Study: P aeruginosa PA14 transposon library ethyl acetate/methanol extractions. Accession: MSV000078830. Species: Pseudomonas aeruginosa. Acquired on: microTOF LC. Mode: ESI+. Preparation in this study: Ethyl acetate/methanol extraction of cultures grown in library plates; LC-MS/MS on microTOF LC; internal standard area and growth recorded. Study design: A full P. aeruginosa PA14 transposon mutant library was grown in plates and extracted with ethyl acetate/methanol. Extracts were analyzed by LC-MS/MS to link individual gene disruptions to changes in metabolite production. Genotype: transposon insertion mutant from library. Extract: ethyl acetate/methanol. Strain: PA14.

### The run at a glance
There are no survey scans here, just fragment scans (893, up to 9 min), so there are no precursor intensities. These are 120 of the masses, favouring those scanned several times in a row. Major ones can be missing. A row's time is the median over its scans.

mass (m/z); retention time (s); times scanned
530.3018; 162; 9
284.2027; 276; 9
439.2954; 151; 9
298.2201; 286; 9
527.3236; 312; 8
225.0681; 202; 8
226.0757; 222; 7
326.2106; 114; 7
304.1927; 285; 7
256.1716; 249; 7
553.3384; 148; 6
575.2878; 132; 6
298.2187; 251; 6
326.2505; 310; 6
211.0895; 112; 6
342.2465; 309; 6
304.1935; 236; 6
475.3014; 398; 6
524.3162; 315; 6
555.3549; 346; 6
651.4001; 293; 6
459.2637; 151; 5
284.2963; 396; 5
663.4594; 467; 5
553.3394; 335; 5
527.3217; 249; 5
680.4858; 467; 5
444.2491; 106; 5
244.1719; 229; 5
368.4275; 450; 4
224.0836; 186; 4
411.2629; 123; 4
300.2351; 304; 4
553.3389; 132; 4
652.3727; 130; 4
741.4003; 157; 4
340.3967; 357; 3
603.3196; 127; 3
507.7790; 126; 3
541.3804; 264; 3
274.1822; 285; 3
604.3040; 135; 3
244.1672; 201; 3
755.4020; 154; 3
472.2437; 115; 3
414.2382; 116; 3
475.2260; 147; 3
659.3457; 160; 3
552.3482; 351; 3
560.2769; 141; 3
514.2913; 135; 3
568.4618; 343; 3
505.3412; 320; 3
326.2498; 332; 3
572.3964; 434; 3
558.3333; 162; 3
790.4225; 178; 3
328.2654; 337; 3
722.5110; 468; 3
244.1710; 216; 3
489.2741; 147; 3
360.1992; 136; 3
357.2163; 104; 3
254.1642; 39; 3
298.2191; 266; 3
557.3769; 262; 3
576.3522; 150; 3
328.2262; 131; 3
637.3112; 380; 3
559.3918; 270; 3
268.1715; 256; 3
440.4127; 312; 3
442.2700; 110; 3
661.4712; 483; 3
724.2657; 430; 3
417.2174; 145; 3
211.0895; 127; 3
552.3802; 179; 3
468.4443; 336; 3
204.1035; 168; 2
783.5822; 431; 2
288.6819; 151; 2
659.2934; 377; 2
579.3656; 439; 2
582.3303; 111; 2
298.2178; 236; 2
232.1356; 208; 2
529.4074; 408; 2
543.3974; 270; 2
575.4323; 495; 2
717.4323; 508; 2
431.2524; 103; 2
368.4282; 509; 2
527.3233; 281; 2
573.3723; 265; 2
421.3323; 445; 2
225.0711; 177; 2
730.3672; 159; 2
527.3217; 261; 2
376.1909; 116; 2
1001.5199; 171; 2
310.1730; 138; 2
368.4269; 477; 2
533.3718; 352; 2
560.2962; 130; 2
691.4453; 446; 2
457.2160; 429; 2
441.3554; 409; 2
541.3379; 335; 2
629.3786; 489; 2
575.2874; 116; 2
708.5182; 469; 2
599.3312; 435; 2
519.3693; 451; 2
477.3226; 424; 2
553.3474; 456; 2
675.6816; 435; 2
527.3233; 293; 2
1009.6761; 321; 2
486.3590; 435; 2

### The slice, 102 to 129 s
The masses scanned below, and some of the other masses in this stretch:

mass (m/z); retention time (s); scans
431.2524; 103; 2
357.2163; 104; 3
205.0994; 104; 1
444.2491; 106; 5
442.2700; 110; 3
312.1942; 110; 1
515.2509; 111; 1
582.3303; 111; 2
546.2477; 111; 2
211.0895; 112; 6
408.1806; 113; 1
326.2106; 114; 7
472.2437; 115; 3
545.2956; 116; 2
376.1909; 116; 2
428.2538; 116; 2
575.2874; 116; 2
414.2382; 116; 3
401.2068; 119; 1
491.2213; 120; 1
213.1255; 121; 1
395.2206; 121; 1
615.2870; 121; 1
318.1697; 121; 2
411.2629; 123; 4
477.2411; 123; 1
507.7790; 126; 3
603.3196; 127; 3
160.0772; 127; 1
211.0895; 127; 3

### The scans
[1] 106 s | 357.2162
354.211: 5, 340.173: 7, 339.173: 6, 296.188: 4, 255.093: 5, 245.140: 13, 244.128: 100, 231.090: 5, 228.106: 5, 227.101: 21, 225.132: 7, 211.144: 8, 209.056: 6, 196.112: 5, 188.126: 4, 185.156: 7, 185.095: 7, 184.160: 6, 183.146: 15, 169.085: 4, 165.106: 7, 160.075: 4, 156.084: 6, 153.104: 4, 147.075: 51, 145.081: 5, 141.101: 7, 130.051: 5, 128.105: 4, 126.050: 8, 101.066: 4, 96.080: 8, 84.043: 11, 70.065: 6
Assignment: Ion formula probably C16H29N4O5+.
Possible structures for C16H28N4O5 [M+H]+ (probability): Ile-Pro-Gln, CCC(C)C(N)C(=O)N1CCCC1C(=O)NC(CCC(N)=O)C(=O)O (21%) | Leu-Pro-Gln, CC(C)CC(N)C(=O)N1CCCC1C(=O)NC(CCC(N)=O)C(=O)O (8%) | CCC(C)C(N)C(=O)N1CCCC1C(=O)NC(CC(N)=O)C(=O)OC (in silico) (3%) | something else (68%)
Assigned peaks: 70.065 C4H8N+ | 84.043 C4H6NO+ | 96.080 C6H10N+ | 130.051 C5H8NO3+ | 141.101 C7H13N2O+ | 147.075 C5H11N2O3+ | 160.075 C10H10NO+ | 169.085 C9H13O3+ | 185.095 C13H13O+ | 196.112 C14H14N+ | 211.144 C11H19N2O2+ | 227.101 C10H15N2O4+ | 244.128 C10H18N3O4+

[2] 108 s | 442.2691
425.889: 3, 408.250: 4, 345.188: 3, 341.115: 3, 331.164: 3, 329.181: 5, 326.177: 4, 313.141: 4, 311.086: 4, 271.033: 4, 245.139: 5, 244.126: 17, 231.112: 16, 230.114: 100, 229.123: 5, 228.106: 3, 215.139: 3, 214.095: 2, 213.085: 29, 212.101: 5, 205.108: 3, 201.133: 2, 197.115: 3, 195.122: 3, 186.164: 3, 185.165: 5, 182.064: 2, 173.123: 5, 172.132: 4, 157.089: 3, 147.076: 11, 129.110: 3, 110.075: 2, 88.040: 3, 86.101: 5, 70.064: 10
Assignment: Likely formula C20H35N5O6 ([M+H]+, ion C20H36N5O6+).
Possible structures for C20H35N5O6 [M+H]+ (probability): CCC(C)C(N)C(=O)NC(C(=O)N1CCCC1C(=O)NC(CC(N)=O)C(=O)O)C(C)C (in silico) (6%) | CC(C)CC(N)C(=O)NC(C(=O)N1CCCC1C(=O)NC(CC(N)=O)C(=O)O)C(C)C (in silico) (4%) | something else (90%)
Assigned peaks: 70.064 C4H8N+ | 147.076 C5H11N2O3+ | 185.165 C10H21N2O+ | 229.123 C15H17O2+ | 230.114 C9H16N3O4+ | 231.112 C13H15N2O2+ | 244.126 C5H18N5O6+ | 245.139 C12H21O5+ | 329.181 C14H25N4O5+

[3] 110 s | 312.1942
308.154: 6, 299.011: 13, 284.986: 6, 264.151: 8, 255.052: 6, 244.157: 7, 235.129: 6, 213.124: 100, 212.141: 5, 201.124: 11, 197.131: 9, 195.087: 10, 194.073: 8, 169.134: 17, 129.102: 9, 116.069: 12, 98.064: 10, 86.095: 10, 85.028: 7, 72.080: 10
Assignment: Likely Val-pro-pro, CC(C)C(N)C(=O)N1CCCC1C(=O)N1CCCC1C(=O)O or a close isomer (C15H25N3O4, [M+H]+).
Assigned peaks: 72.080 C4H10N+ | 85.028 C4H5O2+ | 86.095 C5H12N+ | 116.069 C5H10NO2+ | 129.102 C6H13N2O+ | 169.134 C9H17N2O+ | 197.131 C10H17N2O2+ | 201.124 C9H17N2O3+ | 213.124 C10H17N2O3+

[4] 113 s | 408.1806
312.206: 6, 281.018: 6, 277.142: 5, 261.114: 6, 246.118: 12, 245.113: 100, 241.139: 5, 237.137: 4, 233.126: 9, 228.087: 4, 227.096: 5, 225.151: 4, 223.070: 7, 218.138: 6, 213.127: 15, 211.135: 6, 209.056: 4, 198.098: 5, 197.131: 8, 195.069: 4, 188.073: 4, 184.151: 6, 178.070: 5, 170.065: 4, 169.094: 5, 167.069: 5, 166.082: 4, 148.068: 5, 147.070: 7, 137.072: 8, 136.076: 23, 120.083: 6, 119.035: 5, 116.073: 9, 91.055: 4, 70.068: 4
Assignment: Likely formula C19H25N3O7 ([M+H]+, ion C19H26N3O7+). This scan alone may not settle the call.
Possible structures for C19H25N3O7 [M+H]+ (probability): Tyr-Pro-Glu, NC(Cc1ccc(O)cc1)C(=O)N1CCCC1C(=O)NC(CCC(=O)O)C(=O)O (22%) | COC(=O)CC(NC(=O)C1CCCN1C(=O)C(N)Cc1ccc(O)cc1)C(=O)O (in silico) (3%) | something else (75%)
Assigned peaks: 91.055 C7H7+ | 119.035 C4H7O4+ | 120.083 C8H10N+ | 136.076 C8H10NO+ | 137.072 C7H9N2O+ | 166.082 C4H12N3O4+ | 178.070 C6H12NO5+ | 198.098 C6H16NO6+ | 211.135 C12H19O3+ | 213.127 C15H17O+ | 218.138 C10H20NO4+ | 223.070 C10H11N2O4+ | 237.137 C16H17N2+ | 245.113 C10H17N2O5+

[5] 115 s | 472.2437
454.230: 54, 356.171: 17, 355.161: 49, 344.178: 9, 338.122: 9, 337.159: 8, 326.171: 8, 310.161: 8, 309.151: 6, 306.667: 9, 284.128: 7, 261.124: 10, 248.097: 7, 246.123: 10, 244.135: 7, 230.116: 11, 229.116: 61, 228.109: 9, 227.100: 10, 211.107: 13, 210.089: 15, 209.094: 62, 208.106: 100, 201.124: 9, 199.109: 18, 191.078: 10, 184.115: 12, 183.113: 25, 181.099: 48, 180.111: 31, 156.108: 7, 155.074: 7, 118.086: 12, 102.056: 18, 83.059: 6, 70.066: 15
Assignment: Likely formula C20H33N5O8 ([M+H]+, ion C20H34N5O8+). This scan alone may not settle the call.
Assigned peaks: 70.066 C4H8N+ | 83.059 C4H7N2+ | 102.056 C4H8NO2+ | 118.086 C5H12NO2+ | 181.099 C9H13N2O2+ | 183.113 C9H15N2O2+ | 191.078 C5H11N4O4+ | 199.109 C9H15N2O3+ | 201.124 C9H17N2O3+ | 209.094 C10H13N2O3+ | 211.107 C10H15N2O3+ | 244.135 C15H18NO2+ | 246.123 C13H16N3O2+ | 248.097 C7H14N5O5+ | 284.128 C17H18NO3+ | 309.151 C13H25O8+ | 310.161 C11H24N3O7+ | 337.159 C13H25N2O8+ | 338.122 C16H20NO7+ | 355.161 C15H23N4O6+ | 454.230 C20H32N5O7+

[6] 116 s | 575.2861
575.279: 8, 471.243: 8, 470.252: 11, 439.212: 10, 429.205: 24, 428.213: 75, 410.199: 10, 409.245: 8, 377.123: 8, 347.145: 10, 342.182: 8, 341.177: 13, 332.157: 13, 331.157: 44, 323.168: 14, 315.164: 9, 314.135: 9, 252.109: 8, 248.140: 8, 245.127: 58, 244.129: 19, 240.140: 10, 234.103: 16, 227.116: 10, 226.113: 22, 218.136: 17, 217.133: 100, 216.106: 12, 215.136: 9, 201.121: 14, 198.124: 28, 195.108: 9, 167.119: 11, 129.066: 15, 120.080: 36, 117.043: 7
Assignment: Tentatively NC(=O)CCC(NC(=O)C1CCCN1C(=O)C1CCCN1C(=O)C(N)Cc1ccccc1)C(=O)NC(CO)C(=O)O or a related isomer (C27H38N6O8, [M+H]+). Class: Polypeptides. This scan alone may not settle the call.
Assigned peaks: 117.043 C7H5N2+ | 120.080 C8H10N+ | 129.066 C5H9N2O2+ | 167.119 C9H15N2O+ | 195.108 C5H15N4O4+ | 198.124 C9H16N3O2+ | 217.133 C13H17N2O+ | 226.113 C5H16N5O5+ | 234.103 C15H12N3+ | 240.140 C16H18NO+ | 244.129 C10H18N3O4+ | 248.140 C13H18N3O2+ | 470.252 C22H36N3O8+ | 471.243 C21H35N4O8+ | 575.279 C27H39N6O8+ (precursor)

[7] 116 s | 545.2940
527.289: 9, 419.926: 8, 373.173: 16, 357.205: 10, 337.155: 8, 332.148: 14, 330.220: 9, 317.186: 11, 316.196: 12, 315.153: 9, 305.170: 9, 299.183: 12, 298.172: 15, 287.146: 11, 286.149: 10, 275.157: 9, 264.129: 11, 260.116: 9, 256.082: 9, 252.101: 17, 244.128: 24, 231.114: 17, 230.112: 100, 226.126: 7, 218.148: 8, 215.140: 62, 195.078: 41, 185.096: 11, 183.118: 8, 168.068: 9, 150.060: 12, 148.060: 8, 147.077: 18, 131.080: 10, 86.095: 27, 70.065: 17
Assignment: Likely formula C23H40N6O9 ([M+H]+, ion C23H41N6O9+). Class: Carboxylic acids and derivatives. This scan alone may not settle the call.
Possible structures for C23H40N6O9 [M+H]+ (probability): CC(C)C(NC(=O)C1CCCN1C(=O)C(NC(=O)C(CCC(N)=O)NC(=O)C(N)C(C)O)C(C)O)C(=O)O (in silico) (19%) | something else (81%)
Assigned peaks: 70.065 C4H8N+ | 86.095 C5H12N+ | 147.077 C5H11N2O3+ | 183.118 C14H15+ | 185.096 C13H13O+ | 215.140 C10H19N2O3+ | 226.126 C8H20NO6+ | 252.101 C16H14NO2+ | 264.129 C8H18N5O5+ | 298.172 C9H24N5O6+ | 316.196 C13H26N5O4+ | 317.186 C18H25N2O3+ | 330.220 C19H28N3O2+ | 332.148 C13H22N3O7+ | 337.155 C20H21N2O3+

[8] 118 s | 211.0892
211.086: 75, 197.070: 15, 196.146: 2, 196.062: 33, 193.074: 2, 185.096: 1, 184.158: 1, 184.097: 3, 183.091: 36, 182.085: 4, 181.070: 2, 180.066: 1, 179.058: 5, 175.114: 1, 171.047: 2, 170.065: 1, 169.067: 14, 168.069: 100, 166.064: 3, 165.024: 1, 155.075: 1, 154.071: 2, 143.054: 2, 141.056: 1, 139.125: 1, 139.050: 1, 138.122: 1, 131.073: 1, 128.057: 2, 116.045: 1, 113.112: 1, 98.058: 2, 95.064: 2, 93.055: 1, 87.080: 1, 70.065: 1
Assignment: Likely Pyocyanin, C[n+]1c2ccccc2nc2c([O-])cccc21 (C13H10N2O, [M+H]+). Class: Diazanaphthalenes.
Possible structures for C13H10N2O [M+H]+ (probability): Pyocyanin, C[n+]1c2ccccc2nc2c([O-])cccc21 (89%) | something else (11%)
Assigned peaks: 179.058 C12H7N2+ | 183.091 C12H11N2+ | 197.070 C12H9N2O+ | 211.086 C13H11N2O+ (precursor)

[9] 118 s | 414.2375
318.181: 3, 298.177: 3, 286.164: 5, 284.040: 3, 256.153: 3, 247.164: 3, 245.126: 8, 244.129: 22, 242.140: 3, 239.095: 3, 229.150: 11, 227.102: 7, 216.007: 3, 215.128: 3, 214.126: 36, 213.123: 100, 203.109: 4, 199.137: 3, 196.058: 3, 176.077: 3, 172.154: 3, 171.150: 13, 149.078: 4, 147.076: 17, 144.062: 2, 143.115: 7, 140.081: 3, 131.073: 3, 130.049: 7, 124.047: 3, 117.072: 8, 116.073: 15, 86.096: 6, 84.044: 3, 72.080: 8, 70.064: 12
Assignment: Likely formula C18H31N5O6 ([M+H]+, ion C18H32N5O6+). This scan alone may not settle the call.
Assigned peaks: 70.064 C4H8N+ | 72.080 C4H10N+ | 86.096 C5H12N+ | 147.076 C5H11N2O3+ | 171.150 C9H19N2O+ | 213.123 C10H17N2O3+ | 227.102 C10H15N2O4+ | 244.129 C10H18N3O4+ | 245.126 C9H17N4O4+

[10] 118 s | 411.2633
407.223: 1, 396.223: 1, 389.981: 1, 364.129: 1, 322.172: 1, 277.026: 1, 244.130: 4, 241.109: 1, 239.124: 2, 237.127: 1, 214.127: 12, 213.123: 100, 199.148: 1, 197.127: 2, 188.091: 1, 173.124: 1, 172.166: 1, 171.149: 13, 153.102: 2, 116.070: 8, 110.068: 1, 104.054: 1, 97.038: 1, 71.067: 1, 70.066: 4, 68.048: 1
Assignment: Likely CC(C)C(N)C(=O)NC(C(=O)N1CCCC1C(=O)N1CCCC1C(=O)O)C(C)C or a close isomer (C20H34N4O5, [M+H]+). Class: Polypeptides.
Assigned peaks: 116.070 C5H10NO2+ | 171.149 C9H19N2O+ | 213.123 C10H17N2O3+

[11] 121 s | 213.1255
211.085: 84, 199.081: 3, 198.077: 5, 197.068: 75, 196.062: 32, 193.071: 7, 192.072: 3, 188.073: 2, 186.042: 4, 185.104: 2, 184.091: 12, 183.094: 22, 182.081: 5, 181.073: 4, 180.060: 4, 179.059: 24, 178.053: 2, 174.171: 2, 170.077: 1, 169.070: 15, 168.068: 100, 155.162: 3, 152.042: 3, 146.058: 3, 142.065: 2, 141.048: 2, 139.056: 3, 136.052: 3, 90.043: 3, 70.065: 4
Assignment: Ion formula probably C10H17N2O3+. May be an in-source fragment. Much of the strong signal is not assigned to this ion.

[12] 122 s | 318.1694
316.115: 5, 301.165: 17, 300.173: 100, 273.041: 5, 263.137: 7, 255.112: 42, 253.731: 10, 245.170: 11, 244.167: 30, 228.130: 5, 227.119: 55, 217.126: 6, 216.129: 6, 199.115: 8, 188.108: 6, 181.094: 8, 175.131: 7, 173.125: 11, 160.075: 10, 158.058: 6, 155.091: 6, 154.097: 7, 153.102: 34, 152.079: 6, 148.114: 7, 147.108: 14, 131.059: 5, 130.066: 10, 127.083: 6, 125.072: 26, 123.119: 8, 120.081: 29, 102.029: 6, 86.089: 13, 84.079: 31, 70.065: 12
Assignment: Ion formula probably C18H24NO4+. This scan alone may not settle the call. Much of the strong signal is not assigned to this ion.

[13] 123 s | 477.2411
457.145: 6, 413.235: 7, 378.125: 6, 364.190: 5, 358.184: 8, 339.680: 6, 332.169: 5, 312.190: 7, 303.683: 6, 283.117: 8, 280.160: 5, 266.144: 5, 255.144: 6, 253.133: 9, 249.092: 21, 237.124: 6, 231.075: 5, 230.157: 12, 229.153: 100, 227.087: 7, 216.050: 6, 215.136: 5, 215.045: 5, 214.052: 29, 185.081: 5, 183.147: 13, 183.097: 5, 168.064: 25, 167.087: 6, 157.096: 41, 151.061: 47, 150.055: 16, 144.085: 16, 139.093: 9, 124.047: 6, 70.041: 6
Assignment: Likely formula C20H36N4O7S ([M+H]+, ion C20H37N4O7S+). This scan alone may not settle the call.
Possible structures for C20H36N4O7S [M+H]+ (probability): CCC(C)C(NC(=O)C1CCCN1C(=O)C(CCS(C)=O)NC(=O)C(N)C(C)O)C(=O)O (in silico) (7%) | CC(C)CC(NC(=O)C1CCCN1C(=O)C(CCS(C)=O)NC(=O)C(N)C(C)O)C(=O)O (in silico) (3%) | something else (90%)
Assigned peaks: 144.085 C7H14NS+ | 150.055 C8H8NO2+ | 157.096 C7H13N2O2+ | 168.064 C8H10NO3+ | 183.097 C5H15N2O5+ | 214.052 C9H12NO3S+ | 215.136 C10H19N2O3+ | 229.153 C11H21N2O3+ | 237.124 C12H17N2O3+ | 312.190 C15H26N3O4+

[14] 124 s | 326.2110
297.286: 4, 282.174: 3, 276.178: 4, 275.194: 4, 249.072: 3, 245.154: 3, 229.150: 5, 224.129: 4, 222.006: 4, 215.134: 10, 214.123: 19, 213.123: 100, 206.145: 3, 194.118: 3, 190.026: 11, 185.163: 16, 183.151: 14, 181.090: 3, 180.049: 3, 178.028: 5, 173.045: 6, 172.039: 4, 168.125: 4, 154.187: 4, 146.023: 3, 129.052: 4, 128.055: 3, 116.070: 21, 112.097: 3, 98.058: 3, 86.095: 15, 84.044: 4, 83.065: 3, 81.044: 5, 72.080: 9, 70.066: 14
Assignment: Tentatively Ile-Pro-Pro, CCC(C)C(N)C(=O)N1CCCC1C(=O)N1CCCC1C(=O)O or a related isomer (C16H27N3O4, [M+H]+). Class: Polypeptides.
Possible structures for C16H27N3O4 [M+H]+ (probability): Ile-Pro-Pro, CCC(C)C(N)C(=O)N1CCCC1C(=O)N1CCCC1C(=O)O (32%) | Leu-Pro-Pro, CC(C)CC(N)C(=O)N1CCCC1C(=O)N1CCCC1C(=O)O (26%) | something else (42%)
Assigned peaks: 70.066 C4H8N+ | 72.080 C4H10N+ | 81.044 C4H5N2+ | 86.095 C5H12N+ | 116.070 C5H10NO2+ | 172.039 C10H6NO2+ | 183.151 C10H19N2O+ | 185.163 C10H21N2O+ | 213.123 C10H17N2O3+ | 214.123 C14H16NO+ | 224.129 C12H18NO3+

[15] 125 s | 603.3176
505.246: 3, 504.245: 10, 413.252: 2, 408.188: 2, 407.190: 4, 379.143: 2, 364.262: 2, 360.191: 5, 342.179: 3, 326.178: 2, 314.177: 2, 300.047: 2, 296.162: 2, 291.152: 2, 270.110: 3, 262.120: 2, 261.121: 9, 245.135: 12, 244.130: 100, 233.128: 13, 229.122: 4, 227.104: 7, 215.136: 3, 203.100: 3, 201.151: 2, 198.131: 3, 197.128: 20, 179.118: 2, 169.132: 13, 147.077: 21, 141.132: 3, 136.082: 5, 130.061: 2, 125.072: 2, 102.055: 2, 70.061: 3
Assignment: Likely CC(C)C(N)C(=O)N1CCCC1C(=O)NC(Cc1ccc(O)cc1)C(=O)N1CCCC1C(=O)NC(CCC(N)=O)C(=O)O or a close isomer (C29H42N6O8, [M+H]+). Class: Polypeptides.
Assigned peaks: 147.077 C5H11N2O3+ | 169.132 C9H17N2O+ | 197.128 C10H17N2O2+ | 233.128 C13H17N2O2+ | 244.130 C10H18N3O4+ | 504.245 C24H34N5O7+

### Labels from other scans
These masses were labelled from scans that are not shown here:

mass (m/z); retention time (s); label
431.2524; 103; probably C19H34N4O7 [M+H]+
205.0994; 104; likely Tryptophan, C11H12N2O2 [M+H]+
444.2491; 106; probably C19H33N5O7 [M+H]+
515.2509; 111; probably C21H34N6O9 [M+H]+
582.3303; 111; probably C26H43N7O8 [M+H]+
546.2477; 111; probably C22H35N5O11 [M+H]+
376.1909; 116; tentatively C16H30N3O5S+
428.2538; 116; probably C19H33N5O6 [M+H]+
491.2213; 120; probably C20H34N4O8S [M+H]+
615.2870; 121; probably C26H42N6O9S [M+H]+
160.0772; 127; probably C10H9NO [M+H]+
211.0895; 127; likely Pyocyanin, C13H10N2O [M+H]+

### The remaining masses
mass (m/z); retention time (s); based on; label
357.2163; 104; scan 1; tentatively C16H29N4O5+
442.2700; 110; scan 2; probably C20H35N5O6 [M+H]+
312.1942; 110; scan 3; likely Val-pro-pro or an isomer, C15H25N3O4 [M+H]+
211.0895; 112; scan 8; likely Pyocyanin, C13H10N2O [M+H]+
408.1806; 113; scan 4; probably C19H25N3O7 [M+H]+
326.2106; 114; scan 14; tentatively Ile-Pro-Pro or an isomer, C16H27N3O4 [M+H]+
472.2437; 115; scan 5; probably C20H33N5O8 [M+H]+
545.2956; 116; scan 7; probably C23H40N6O9 [M+H]+
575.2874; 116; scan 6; tentatively NC(=O)CCC(NC(=O)C1CCCN1C(=O)C1CCCN1C(=O)C(N)Cc1ccccc1)C(=O)NC(CO)C(=O)O or an isomer, C27H38N6O8 [M+H]+
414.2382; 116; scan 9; probably C18H31N5O6 [M+H]+
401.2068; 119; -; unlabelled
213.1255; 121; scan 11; tentatively C10H17N2O3+ (the spectrum may be mixed)
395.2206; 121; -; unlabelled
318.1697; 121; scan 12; tentatively C18H24NO4+ (the spectrum may be mixed)
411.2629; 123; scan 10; likely CC(C)C(N)C(=O)NC(C(=O)N1CCCC1C(=O)N1CCCC1C(=O)O)C(C)C or an isomer, C20H34N4O5 [M+H]+
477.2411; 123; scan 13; probably C20H36N4O7S [M+H]+
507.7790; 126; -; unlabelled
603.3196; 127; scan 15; likely CC(C)C(N)C(=O)N1CCCC1C(=O)NC(Cc1ccc(O)cc1)C(=O)N1CCCC1C(=O)NC(CCC(N)=O)C(=O)O or an isomer, C29H42N6O8 [M+H]+